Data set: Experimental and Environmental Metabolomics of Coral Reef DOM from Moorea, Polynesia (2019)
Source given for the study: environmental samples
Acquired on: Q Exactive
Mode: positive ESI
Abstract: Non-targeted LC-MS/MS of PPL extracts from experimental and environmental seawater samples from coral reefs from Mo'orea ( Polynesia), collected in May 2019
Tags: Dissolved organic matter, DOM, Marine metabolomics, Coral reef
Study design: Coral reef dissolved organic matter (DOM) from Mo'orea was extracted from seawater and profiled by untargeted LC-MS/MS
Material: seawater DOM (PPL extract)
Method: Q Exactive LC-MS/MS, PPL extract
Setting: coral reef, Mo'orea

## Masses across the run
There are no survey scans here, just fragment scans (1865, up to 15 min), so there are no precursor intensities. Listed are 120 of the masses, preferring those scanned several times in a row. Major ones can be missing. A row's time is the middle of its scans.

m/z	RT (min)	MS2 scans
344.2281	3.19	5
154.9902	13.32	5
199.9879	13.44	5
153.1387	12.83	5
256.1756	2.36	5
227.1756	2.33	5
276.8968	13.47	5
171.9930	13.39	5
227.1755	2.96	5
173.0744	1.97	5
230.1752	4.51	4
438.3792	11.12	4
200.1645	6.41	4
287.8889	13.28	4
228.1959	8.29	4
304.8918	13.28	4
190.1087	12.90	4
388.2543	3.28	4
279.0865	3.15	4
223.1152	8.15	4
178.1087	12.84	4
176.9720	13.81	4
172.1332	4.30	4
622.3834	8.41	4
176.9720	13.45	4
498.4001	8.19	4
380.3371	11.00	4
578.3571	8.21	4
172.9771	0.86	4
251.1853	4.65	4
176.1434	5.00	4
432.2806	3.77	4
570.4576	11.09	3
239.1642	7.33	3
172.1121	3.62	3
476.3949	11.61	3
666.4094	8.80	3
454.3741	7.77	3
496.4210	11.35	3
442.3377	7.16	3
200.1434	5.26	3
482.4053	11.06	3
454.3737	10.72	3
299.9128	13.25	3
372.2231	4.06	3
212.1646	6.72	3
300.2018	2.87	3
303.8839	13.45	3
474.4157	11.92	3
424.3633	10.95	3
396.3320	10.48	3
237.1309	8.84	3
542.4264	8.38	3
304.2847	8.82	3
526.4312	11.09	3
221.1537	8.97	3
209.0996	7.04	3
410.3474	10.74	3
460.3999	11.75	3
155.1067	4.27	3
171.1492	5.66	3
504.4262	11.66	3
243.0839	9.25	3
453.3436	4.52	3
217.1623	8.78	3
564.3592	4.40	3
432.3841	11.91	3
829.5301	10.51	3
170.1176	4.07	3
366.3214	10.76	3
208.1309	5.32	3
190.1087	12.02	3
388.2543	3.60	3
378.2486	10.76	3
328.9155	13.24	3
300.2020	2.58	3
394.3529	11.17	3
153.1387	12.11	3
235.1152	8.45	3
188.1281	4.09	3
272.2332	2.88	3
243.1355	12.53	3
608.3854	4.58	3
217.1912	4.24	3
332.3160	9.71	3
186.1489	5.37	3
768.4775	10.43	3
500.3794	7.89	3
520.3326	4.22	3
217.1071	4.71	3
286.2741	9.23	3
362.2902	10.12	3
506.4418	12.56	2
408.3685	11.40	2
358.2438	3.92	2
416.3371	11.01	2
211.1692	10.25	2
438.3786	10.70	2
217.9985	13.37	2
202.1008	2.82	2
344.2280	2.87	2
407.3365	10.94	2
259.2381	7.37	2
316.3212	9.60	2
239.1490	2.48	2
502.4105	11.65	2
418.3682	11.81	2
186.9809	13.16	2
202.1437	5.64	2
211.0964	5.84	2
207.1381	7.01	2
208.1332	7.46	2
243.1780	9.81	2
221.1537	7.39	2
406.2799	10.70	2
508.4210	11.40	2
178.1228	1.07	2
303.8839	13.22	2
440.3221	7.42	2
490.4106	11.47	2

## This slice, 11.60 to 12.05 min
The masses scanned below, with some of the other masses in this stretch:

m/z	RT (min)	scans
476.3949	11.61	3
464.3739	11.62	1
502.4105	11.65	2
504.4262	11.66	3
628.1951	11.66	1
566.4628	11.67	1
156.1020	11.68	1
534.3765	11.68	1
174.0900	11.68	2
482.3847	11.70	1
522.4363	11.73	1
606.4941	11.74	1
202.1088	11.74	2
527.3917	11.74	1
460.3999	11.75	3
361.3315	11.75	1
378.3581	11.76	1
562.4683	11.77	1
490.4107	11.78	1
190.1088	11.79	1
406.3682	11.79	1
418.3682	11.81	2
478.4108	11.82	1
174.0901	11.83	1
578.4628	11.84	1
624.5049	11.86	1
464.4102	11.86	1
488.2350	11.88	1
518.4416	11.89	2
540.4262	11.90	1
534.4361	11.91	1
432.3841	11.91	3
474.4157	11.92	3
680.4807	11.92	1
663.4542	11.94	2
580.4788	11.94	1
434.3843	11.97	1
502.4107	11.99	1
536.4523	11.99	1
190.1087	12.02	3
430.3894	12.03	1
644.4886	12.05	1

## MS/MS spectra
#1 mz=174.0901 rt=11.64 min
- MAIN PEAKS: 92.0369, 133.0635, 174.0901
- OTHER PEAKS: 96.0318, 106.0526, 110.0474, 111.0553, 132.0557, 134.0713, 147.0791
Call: Mass differences fit HCN to 147.0791. By mass alone: 134.0713 C7H8N3+, 132.0557 C7H6N3+.

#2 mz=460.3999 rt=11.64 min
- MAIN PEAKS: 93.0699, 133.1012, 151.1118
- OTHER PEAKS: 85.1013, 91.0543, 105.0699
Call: C26H54NO5+; most likely C26H50O5 as [M+NH4]+. No structure assigned. (p = 0.87).
Peaks:
- 85.1013: C6H13+
- 91.0543: C7H7+
- 93.0699: C7H9+
- 105.0699: C8H9+
- 133.1012: C10H13+
- 151.1118: C10H15O+

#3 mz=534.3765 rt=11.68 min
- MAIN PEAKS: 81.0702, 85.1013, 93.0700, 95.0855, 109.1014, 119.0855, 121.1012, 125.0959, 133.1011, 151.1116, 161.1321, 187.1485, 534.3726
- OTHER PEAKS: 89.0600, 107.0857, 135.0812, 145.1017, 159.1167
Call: By mass alone: 161.1321 C12H17+, 159.1167 C12H15+, 151.1116 C10H15O+, 145.1017 C11H13+, 133.1011 C10H13+, 125.0959 C8H13O+, 121.1012 C9H13+, 119.0855 C9H11+, 109.1014 C8H13+, 107.0857 C8H11+, 95.0855 C7H11+, 93.0700 C7H9+, 89.0600 C4H9O2+, 85.1013 C6H13+, 81.0702 C6H9+. Possible markers: 89.0600 (polyethylene glycol unit). Candidate ion formulas, none certain: C29H53NNaO6+, score 0.10.

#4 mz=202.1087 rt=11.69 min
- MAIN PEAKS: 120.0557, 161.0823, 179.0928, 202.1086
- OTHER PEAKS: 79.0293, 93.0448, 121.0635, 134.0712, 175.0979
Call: The ion is C10H12N5+. (p = 0.99).
Peaks:
- 79.0293: C4H3N2+ (C6H9N3 lost)
- 93.0448: C5H5N2+ (C5H7N3 lost)
- 120.0557: C6H6N3+ (C4H6N2 lost)
- 134.0712: C7H8N3+ (C3H4N2 lost)
- 161.0823: C8H9N4+ (C2H3N lost)
- 175.0979: C9H11N4+ (HCN lost)
- 202.1086: precursor

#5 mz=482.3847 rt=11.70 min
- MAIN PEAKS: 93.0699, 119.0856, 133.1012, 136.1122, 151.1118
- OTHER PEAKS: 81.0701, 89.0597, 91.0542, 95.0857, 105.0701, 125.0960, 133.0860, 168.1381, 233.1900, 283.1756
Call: Best ion formula, uncertain: C28H52NO5+. This ion alone may not settle the call. (p = 0.74).
Peaks:
- 81.0701: C6H9+
- 91.0542: C7H7+
- 93.0699: C7H9+
- 95.0857: C7H11+
- 105.0701: C8H9+
- 119.0856: C9H11+
- 125.0960: C8H13O+
- 133.1012: C10H13+
- 136.1122: C9H14N+
- 151.1118: C10H15O+
- 168.1381: C10H18NO+
- 233.1900: C16H25O+

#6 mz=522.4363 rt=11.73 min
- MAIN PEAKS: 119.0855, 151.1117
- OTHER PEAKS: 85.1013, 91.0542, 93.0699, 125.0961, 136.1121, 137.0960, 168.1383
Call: Ion C28H60NO7+; neutral C28H56O7, RDBE 1; structure open.
Peaks:
- 85.1013: C6H13+
- 91.0542: C7H7+
- 93.0699: C7H9+
- 119.0855: C9H11+
- 125.0961: C8H13O+
- 137.0960: C9H13O+
- 151.1117: C10H15O+
- 168.1383: C10H18NO+

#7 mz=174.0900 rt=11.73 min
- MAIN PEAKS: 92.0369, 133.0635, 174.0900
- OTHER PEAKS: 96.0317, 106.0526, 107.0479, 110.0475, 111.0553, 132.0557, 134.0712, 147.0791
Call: Mass differences fit HCN to 147.0791. By mass alone: 134.0712 C7H8N3+, 132.0557 C7H6N3+.

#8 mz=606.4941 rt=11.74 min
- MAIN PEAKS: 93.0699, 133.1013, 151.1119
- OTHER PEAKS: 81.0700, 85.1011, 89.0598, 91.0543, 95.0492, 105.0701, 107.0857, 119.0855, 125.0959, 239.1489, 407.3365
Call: Candidate ion formulas, none certain: C33H68NO8+, score 0.88. Under C33H68NO8+: peaks explained: 407.3365 C22H47O6+, 239.1489 C10H23O6+, 151.1119 C10H15O+, 133.1013 C10H13+, 125.0959 C8H13O+, 119.0855 C9H11+, 107.0857 C8H11+, 105.0701 C8H9+, 95.0492 C6H7O+, 93.0699 C7H9+, 91.0543 C7H7+, 85.1011 C6H13+, 81.0700 C6H9+.

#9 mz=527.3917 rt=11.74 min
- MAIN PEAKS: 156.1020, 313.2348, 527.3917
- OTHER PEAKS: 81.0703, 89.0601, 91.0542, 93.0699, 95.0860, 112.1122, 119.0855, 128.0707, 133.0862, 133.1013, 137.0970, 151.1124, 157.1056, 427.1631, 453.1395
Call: By mass alone: 156.1020 C8H14NO2+, 133.1013 C10H13+, 133.0862 C6H13O3+, 128.0707 C6H10NO2+, 119.0855 C9H11+, 112.1122 C7H14N+, 93.0699 C7H9+, 89.0601 C4H9O2+, 81.0703 C6H9+.

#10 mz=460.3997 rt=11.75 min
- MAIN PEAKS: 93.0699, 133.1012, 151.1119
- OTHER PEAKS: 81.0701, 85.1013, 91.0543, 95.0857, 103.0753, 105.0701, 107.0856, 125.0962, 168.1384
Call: C26H54NO5+; most likely C26H50O5 as [M+NH4]+. No structure assigned. (p = 0.87).
Peaks:
- 81.0701: C6H9+
- 85.1013: C6H13+
- 91.0543: C7H7+
- 93.0699: C7H9+
- 95.0857: C7H11+
- 103.0753: C5H11O2+
- 105.0701: C8H9+
- 107.0856: C8H11+
- 125.0962: C8H13O+
- 133.1012: C10H13+
- 151.1119: C10H15O+
- 168.1384: C10H18NO+

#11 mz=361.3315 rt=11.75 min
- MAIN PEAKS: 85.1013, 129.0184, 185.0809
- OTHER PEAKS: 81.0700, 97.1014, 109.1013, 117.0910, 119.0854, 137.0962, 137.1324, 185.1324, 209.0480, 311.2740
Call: C21H45O4+; most likely C21H44O4 as [M+H]+. No structure assigned.

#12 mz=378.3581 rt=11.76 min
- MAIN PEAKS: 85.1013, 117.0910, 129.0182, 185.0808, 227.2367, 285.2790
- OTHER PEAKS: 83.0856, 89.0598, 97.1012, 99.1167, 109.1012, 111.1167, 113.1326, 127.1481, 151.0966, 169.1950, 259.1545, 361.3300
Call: Elutes with scan 11, and together they fit one molecule, C21H44O4, as [M+H]+ there and [M+NH4]+ here. [M+NH4]+ of C21H44O4; a weak lead is 2-[2-(2-pentadecoxyethoxy)ethoxy]ethanol, CCCCCCCCCCCCCCCOCCOCCOCCO or something close to it. This scan alone may not settle the call. (p = 0.50).
Possible structures for C21H44O4 [M+NH4]+ (probability):
- 2-[2-(2-pentadecoxyethoxy)ethoxy]ethanol, CCCCCCCCCCCCCCCOCCOCCOCCO 23%
- none of these 77%
Peaks:
- 83.0856: C6H11+
- 85.1013: C6H13+
- 97.1012: C7H13+
- 99.1167: C7H15+
- 109.1012: C8H13+
- 111.1167: C8H15+
- 113.1326: C8H17+
- 117.0910: C6H13O2+
- 127.1481: C9H19+
- 151.0966: C6H15O4+
- 169.1950: C12H25+
- 285.2790: C18H37O2+

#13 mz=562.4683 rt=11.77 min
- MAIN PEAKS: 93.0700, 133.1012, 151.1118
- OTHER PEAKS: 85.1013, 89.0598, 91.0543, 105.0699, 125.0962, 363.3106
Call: Candidate ion formulas, none certain: C31H64NO7+, score 0.89. Top candidate: [M+NH4]+ of C31H60O7. Under C31H64NO7+: fragment formulas: 363.3106 C20H43O5+, 151.1118 C10H15O+, 133.1012 C10H13+, 125.0962 C8H13O+, 105.0699 C8H9+, 93.0700 C7H9+, 91.0543 C7H7+, 85.1013 C6H13+.

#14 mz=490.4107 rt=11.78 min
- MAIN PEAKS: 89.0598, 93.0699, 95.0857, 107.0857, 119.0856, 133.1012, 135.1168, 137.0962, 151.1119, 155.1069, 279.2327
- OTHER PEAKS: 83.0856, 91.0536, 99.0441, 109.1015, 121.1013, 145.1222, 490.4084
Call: Best ion formula, uncertain: C27H56NO6+. This ion alone may not settle the call. (p = 0.78).
Peaks:
- 83.0856: C6H11+
- 91.0536: C7H7+
- 93.0699: C7H9+
- 95.0857: C7H11+
- 99.0441: C5H7O2+
- 107.0857: C8H11+
- 109.1015: C8H13+
- 119.0856: C9H11+
- 121.1013: C9H13+
- 133.1012: C10H13+
- 135.1168: C10H15+
- 137.0962: C9H13O+
- 145.1222: C8H17O2+
- 151.1119: C10H15O+
- 155.1069: C9H15O2+
- 490.4084: precursor

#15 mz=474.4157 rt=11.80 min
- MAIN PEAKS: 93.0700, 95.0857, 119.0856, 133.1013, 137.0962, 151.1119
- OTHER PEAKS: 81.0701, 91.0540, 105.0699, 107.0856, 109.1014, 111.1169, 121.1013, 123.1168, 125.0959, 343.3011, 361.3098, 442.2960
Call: Candidate ion formulas, none certain: C27H56NO5+, score 0.84. Top candidate: [M+NH4]+ of C27H52O5. Under C27H56NO5+: fragment formulas: 361.3098 C24H41O2+, 151.1119 C10H15O+, 137.0962 C9H13O+, 133.1013 C10H13+, 125.0959 C8H13O+, 123.1168 C9H15+, 121.1013 C9H13+, 119.0856 C9H11+, 111.1169 C8H15+, 109.1014 C8H13+, 107.0856 C8H11+, 105.0699 C8H9+, 95.0857 C7H11+, 93.0700 C7H9+, 91.0540 C7H7+, 81.0701 C6H9+.

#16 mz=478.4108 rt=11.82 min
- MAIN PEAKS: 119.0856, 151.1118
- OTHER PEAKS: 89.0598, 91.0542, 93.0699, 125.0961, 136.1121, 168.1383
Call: The ion is C26H56NO6+. This ion alone may not settle the call. (p = 0.90).
Peaks:
- 91.0542: C7H7+
- 93.0699: C7H9+
- 119.0856: C9H11+
- 125.0961: C8H13O+
- 136.1121: C9H14N+
- 151.1118: C10H15O+
- 168.1383: C10H18NO+

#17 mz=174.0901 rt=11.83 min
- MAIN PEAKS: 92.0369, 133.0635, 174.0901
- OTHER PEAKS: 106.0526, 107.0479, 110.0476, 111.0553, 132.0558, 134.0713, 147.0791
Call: Mass differences fit HCN to 147.0791. By mass alone: 134.0713 C7H8N3+, 132.0558 C7H6N3+.

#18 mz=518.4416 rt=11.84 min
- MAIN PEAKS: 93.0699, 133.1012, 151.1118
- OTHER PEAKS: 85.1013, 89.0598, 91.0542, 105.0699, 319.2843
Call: Ion C29H60NO6+; neutral C29H56O6, RDBE 2; structure open.
Peaks:
- 85.1013: C6H13+
- 91.0542: C7H7+
- 93.0699: C7H9+
- 105.0699: C8H9+
- 133.1012: C10H13+
- 151.1118: C10H15O+
- 319.2843: C18H39O4+ (C11H21NO2 lost)

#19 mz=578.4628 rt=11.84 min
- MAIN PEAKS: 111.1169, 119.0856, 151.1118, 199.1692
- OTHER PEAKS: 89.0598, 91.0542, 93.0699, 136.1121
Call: Candidate ion formulas, none certain: C31H64NO8+, score 0.83. Top candidate: [M+NH4]+ of C31H60O8. Under C31H64NO8+: assigned ions: 199.1692 C12H23O2+, 151.1118 C10H15O+, 119.0856 C9H11+, 111.1169 C8H15+, 93.0699 C7H9+, 91.0542 C7H7+.

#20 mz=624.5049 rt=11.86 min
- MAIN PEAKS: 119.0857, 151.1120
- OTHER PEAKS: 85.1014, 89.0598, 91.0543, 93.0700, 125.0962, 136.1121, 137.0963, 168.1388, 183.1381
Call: Best ion formula, uncertain: C33H70NO9+. This spectrum alone may not be enough to confirm it. (p = 0.55).
Possible structures for C33H66O9 [M+NH4]+ (probability):
- CCCCCCCCCCOCCOCCOCCOCCOCCOCCOCCOC(=O)CCCCCCCC 32%
- none of these 68%
Peaks:
- 85.1014: C6H13+
- 91.0543: C7H7+
- 93.0700: C7H9+
- 119.0857: C9H11+
- 125.0962: C8H13O+
- 137.0963: C9H13O+
- 151.1120: C10H15O+
- 168.1388: C10H18NO+
- 183.1381: C11H19O2+

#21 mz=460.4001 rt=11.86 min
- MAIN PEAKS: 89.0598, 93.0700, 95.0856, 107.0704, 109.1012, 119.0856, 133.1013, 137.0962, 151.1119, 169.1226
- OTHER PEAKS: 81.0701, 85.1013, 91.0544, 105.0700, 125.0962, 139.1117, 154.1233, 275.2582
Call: Best ion formula, uncertain: C26H54NO5+. This ion alone may not settle the call. (p = 0.87).
Peaks:
- 81.0701: C6H9+
- 85.1013: C6H13+
- 91.0544: C7H7+
- 93.0700: C7H9+
- 95.0856: C7H11+
- 105.0700: C8H9+
- 107.0704: C4H11O3+
- 109.1012: C8H13+
- 119.0856: C9H11+
- 125.0962: C8H13O+
- 133.1013: C10H13+
- 137.0962: C9H13O+
- 139.1117: C9H15O+
- 151.1119: C10H15O+
- 154.1233: C9H16NO+
- 169.1226: C10H17O2+
- 275.2582: C16H35O3+ (C10H19NO2 lost)

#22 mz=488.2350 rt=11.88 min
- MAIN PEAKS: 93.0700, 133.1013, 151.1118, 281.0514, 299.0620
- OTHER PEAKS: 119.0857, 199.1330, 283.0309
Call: By mass alone: 151.1118 C10H15O+, 133.1013 C10H13+, 119.0857 C9H11+, 93.0700 C7H9+.

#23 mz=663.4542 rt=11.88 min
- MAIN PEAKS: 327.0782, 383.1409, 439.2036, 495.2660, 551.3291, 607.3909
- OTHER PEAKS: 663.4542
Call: Putatively Tris(2,4-di-tert-butylphenyl)phosphate (C42H63O4P, [M+H]+): CC(C)(C)c1ccc(OP(=O)(Oc2ccc(C(C)(C)C)cc2C(C)(C)C)Oc2ccc(C(C)(C)C)cc2C(C)(C)C)c(C(C)(C)C)c1.
Peaks:
- 383.1409: C22H24O4P+
- 439.2036: C26H32O4P+
- 495.2660: C30H40O4P+ (C12H24 lost)
- 551.3291: C34H48O4P+ (C8H16 lost)
- 607.3909: C38H56O4P+ (C4H8 lost)
- 663.4542: precursor

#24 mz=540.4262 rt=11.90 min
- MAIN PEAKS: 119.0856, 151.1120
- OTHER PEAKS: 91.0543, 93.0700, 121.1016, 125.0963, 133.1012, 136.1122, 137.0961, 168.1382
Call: Best ion formula, uncertain: C31H58NO6+. (p = 0.82).
Peaks:
- 91.0543: C7H7+
- 93.0700: C7H9+
- 119.0856: C9H11+
- 121.1016: C9H13+
- 125.0963: C8H13O+
- 133.1012: C10H13+
- 136.1122: C9H14N+
- 137.0961: C9H13O+
- 151.1120: C10H15O+
- 168.1382: C10H18NO+

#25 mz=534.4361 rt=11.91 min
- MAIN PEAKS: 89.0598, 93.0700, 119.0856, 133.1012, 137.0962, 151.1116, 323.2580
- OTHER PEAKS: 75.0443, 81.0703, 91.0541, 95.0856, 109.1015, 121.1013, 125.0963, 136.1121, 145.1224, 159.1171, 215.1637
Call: Best ion formula, uncertain: C29H60NO7+. This ion alone may not settle the call. (p = 0.68).
Peaks:
- 75.0443: C3H7O2+
- 81.0703: C6H9+
- 91.0541: C7H7+
- 93.0700: C7H9+
- 95.0856: C7H11+
- 109.1015: C8H13+
- 119.0856: C9H11+
- 121.1013: C9H13+
- 125.0963: C8H13O+
- 133.1012: C10H13+
- 136.1121: C9H14N+
- 137.0962: C9H13O+
- 145.1224: C8H17O2+
- 151.1116: C10H15O+
- 159.1171: C12H15+
- 215.1637: C12H23O3+

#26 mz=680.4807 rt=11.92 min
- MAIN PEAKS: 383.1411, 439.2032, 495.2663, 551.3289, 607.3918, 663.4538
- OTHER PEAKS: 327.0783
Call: Appears at about the same time as scan 23, and the two masses fit one molecule, C42H63O4P, as [M+H]+ there and [M+NH4]+ here. Likely Tris(2,4-di-tert-butylphenyl)phosphate, CC(C)(C)c1ccc(OP(=O)(Oc2ccc(C(C)(C)C)cc2C(C)(C)C)Oc2ccc(C(C)(C)C)cc2C(C)(C)C)c(C(C)(C)C)c1 (C42H63O4P, [M+NH4]+). (p = 0.84).
Possible structures for C42H63O4P [M+NH4]+ (probability):
- Tris(2,4-di-tert-butylphenyl)phosphate, CC(C)(C)c1ccc(OP(=O)(Oc2ccc(C(C)(C)C)cc2C(C)(C)C)Oc2ccc(C(C)(C)C)cc2C(C)(C)C)c(C(C)(C)C)c1 84%
- none of these 16%
Peaks:
- 327.0783: C18H16O4P+
- 383.1411: C22H24O4P+
- 439.2032: C26H32O4P+
- 495.2663: C30H40O4P+ (C12H27N lost)
- 551.3289: C34H48O4P+ (C8H19N lost)
- 607.3918: C38H56O4P+ (C4H11N lost)
- 663.4538: C42H64O4P+ (NH3 lost)

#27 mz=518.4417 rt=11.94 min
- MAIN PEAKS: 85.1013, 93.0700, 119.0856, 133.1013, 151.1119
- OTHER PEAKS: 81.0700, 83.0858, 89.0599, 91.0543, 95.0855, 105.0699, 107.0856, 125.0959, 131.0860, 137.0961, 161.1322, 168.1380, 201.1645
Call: Candidate ion formulas, none certain: C29H60NO6+, score 0.88. Top candidate: [M+NH4]+ of C29H56O6. Under C29H60NO6+: assigned ions: 201.1645 C15H21+, 168.1380 C10H18NO+, 161.1322 C12H17+, 151.1119 C10H15O+, 137.0961 C9H13O+, 133.1013 C10H13+, 131.0860 C10H11+, 125.0959 C8H13O+, 119.0856 C9H11+, 107.0856 C8H11+, 105.0699 C8H9+, 95.0855 C7H11+, 93.0700 C7H9+, 91.0543 C7H7+, 85.1013 C6H13+, 83.0858 C6H11+, 81.0700 C6H9+.

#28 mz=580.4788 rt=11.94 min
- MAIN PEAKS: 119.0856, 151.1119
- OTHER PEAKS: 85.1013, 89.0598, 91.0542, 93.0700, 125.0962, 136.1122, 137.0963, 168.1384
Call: Best ion formula, uncertain: C31H66NO8+. This spectrum alone may not be enough to confirm it. (p = 0.67).
Peaks:
- 85.1013: C6H13+
- 91.0542: C7H7+
- 93.0700: C7H9+
- 119.0856: C9H11+
- 125.0962: C8H13O+
- 137.0963: C9H13O+
- 151.1119: C10H15O+
- 168.1384: C10H18NO+

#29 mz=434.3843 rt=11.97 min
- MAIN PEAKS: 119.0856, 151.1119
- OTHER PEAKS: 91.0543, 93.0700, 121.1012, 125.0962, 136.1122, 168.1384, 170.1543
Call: C24H52NO5+; most likely C24H48O5 as [M+NH4]+. No structure assigned. (p = 0.88). Class: Fatty Acyls. This scan alone may not settle the call.
Possible structures for C24H48O5 [M+NH4]+ (probability):
- 2-[2-(2-hydroxyethoxy)ethoxy]ethyl octadecanoate, CCCCCCCCCCCCCCCCCC(=O)OCCOCCOCCO 27%
- 2-[2-(2-hydroxyethoxy)ethoxy]ethyl 16-methylheptadecanoate, CC(C)CCCCCCCCCCCCCCC(=O)OCCOCCOCCO 9%
- none of these 64%
Peaks:
- 91.0543: C7H7+
- 93.0700: C7H9+
- 119.0856: C9H11+
- 121.1012: C9H13+
- 125.0962: C8H13O+
- 151.1119: C10H15O+
- 168.1384: C10H18NO+
- 170.1543: C10H20NO+

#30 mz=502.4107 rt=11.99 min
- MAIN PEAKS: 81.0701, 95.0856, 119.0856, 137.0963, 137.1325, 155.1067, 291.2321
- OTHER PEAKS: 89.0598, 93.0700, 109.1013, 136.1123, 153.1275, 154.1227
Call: Best ion formula, uncertain: C28H56NO6+. (p = 0.56).
Peaks:
- 81.0701: C6H9+
- 93.0700: C7H9+
- 95.0856: C7H11+
- 109.1013: C8H13+
- 119.0856: C9H11+
- 137.0963: C9H13O+
- 137.1325: C10H17+
- 153.1275: C10H17O+
- 154.1227: C9H16NO+
- 155.1067: C9H15O2+

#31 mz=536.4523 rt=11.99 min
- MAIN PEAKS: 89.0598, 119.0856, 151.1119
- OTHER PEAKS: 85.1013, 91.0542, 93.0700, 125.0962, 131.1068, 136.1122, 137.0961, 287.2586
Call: Candidate ion formulas, none certain: C29H62NO7+, score 0.90. Top candidate: [M+NH4]+ of C29H58O7. Under C29H62NO7+: fragments: 287.2586 C17H35O3+, 151.1119 C10H15O+, 137.0961 C9H13O+, 131.1068 C7H15O2+, 125.0962 C8H13O+, 119.0856 C9H11+, 93.0700 C7H9+, 91.0542 C7H7+, 85.1013 C6H13+.

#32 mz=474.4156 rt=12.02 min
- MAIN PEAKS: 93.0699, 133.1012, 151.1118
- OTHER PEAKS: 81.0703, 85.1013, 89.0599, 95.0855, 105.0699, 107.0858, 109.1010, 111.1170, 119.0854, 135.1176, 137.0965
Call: Best ion formula, uncertain: C27H56NO5+. This ion alone may not settle the call. (p = 0.76).
Peaks:
- 81.0703: C6H9+
- 85.1013: C6H13+
- 93.0699: C7H9+
- 95.0855: C7H11+
- 105.0699: C8H9+
- 107.0858: C8H11+
- 109.1010: C8H13+
- 111.1170: C8H15+
- 119.0854: C9H11+
- 133.1012: C10H13+
- 135.1176: C10H15+
- 137.0965: C9H13O+
- 151.1118: C10H15O+

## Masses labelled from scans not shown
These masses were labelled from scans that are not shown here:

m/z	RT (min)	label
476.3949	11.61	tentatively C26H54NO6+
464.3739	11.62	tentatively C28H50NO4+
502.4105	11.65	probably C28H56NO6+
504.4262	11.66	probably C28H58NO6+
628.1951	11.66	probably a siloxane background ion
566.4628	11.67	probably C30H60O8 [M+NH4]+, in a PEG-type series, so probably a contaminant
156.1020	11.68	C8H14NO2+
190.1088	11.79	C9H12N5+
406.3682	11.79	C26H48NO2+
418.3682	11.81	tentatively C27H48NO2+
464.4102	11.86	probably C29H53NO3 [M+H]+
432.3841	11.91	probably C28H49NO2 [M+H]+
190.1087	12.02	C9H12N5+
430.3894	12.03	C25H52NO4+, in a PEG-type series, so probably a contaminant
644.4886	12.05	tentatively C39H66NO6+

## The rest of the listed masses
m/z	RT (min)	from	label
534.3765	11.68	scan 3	unlabelled
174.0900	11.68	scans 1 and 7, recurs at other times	unlabelled (perhaps background, or a peak's tail)
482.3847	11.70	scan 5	tentatively C28H52NO5+
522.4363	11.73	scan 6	C28H60NO7+, in a PEG-type series, so probably a contaminant
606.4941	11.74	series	probably an ethoxylated polymer, one of a series 44.026 Da apart in neutral mass
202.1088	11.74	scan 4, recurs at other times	C10H12N5+ (perhaps background, or a peak's tail)
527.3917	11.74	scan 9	unlabelled
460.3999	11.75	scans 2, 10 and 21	probably C26H50O5 [M+NH4]+
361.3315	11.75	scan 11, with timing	probably [M+H]+ of the molecule that gives 378.3581 (tentatively 2-[2-(2-pentadecoxyethoxy)ethoxy]ethanol or an isomer), usually a lab contaminant
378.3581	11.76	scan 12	tentatively 2-[2-(2-pentadecoxyethoxy)ethoxy]ethanol or an isomer, C21H44O4 [M+NH4]+, usually a lab contaminant
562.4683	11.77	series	probably an ethoxylated polymer, one of a series 44.026 Da apart in neutral mass
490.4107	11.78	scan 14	tentatively C27H56NO6+
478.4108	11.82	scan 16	probably C26H56NO6+, in a PEG-type series, so probably a contaminant
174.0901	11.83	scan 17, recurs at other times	unlabelled (perhaps background, or a peak's tail)
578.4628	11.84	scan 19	unlabelled
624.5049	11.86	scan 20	tentatively C33H70NO9+
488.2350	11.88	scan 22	unlabelled
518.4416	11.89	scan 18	C29H60NO6+, in a PEG-type series, so probably a contaminant
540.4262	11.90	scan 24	tentatively C31H58NO6+
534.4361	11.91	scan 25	tentatively C29H60NO7+
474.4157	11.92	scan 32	tentatively C27H56NO5+, in a PEG-type series, so probably a contaminant
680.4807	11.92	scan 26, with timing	probably [M+NH4]+ of the molecule that gives 663.4542 (putatively Tris(2,4-di-tert-butylphenyl)phosphate), usually a lab contaminant
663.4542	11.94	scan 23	putatively Tris(2,4-di-tert-butylphenyl)phosphate, C42H63O4P [M+H]+, usually a lab contaminant
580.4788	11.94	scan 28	tentatively C31H66NO8+
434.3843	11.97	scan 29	probably C24H48O5 [M+NH4]+, in a PEG-type series, so probably a contaminant
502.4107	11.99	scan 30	tentatively C28H56NO6+
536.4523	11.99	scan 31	unlabelled

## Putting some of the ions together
- At 11.76 min, 2 masses probably come from one molecule, tentatively 2-[2-(2-pentadecoxyethoxy)ethoxy]ethanol or an isomer (C21H44O4), usually a lab contaminant: 378.3581 [M+NH4]+ and 361.3315 [M+H]+.
- At 11.94 min, 2 masses probably come from one molecule, putatively Tris(2,4-di-tert-butylphenyl)phosphate (C42H63O4P), usually a lab contaminant: 663.4542 [M+H]+ and 680.4807 [M+NH4]+.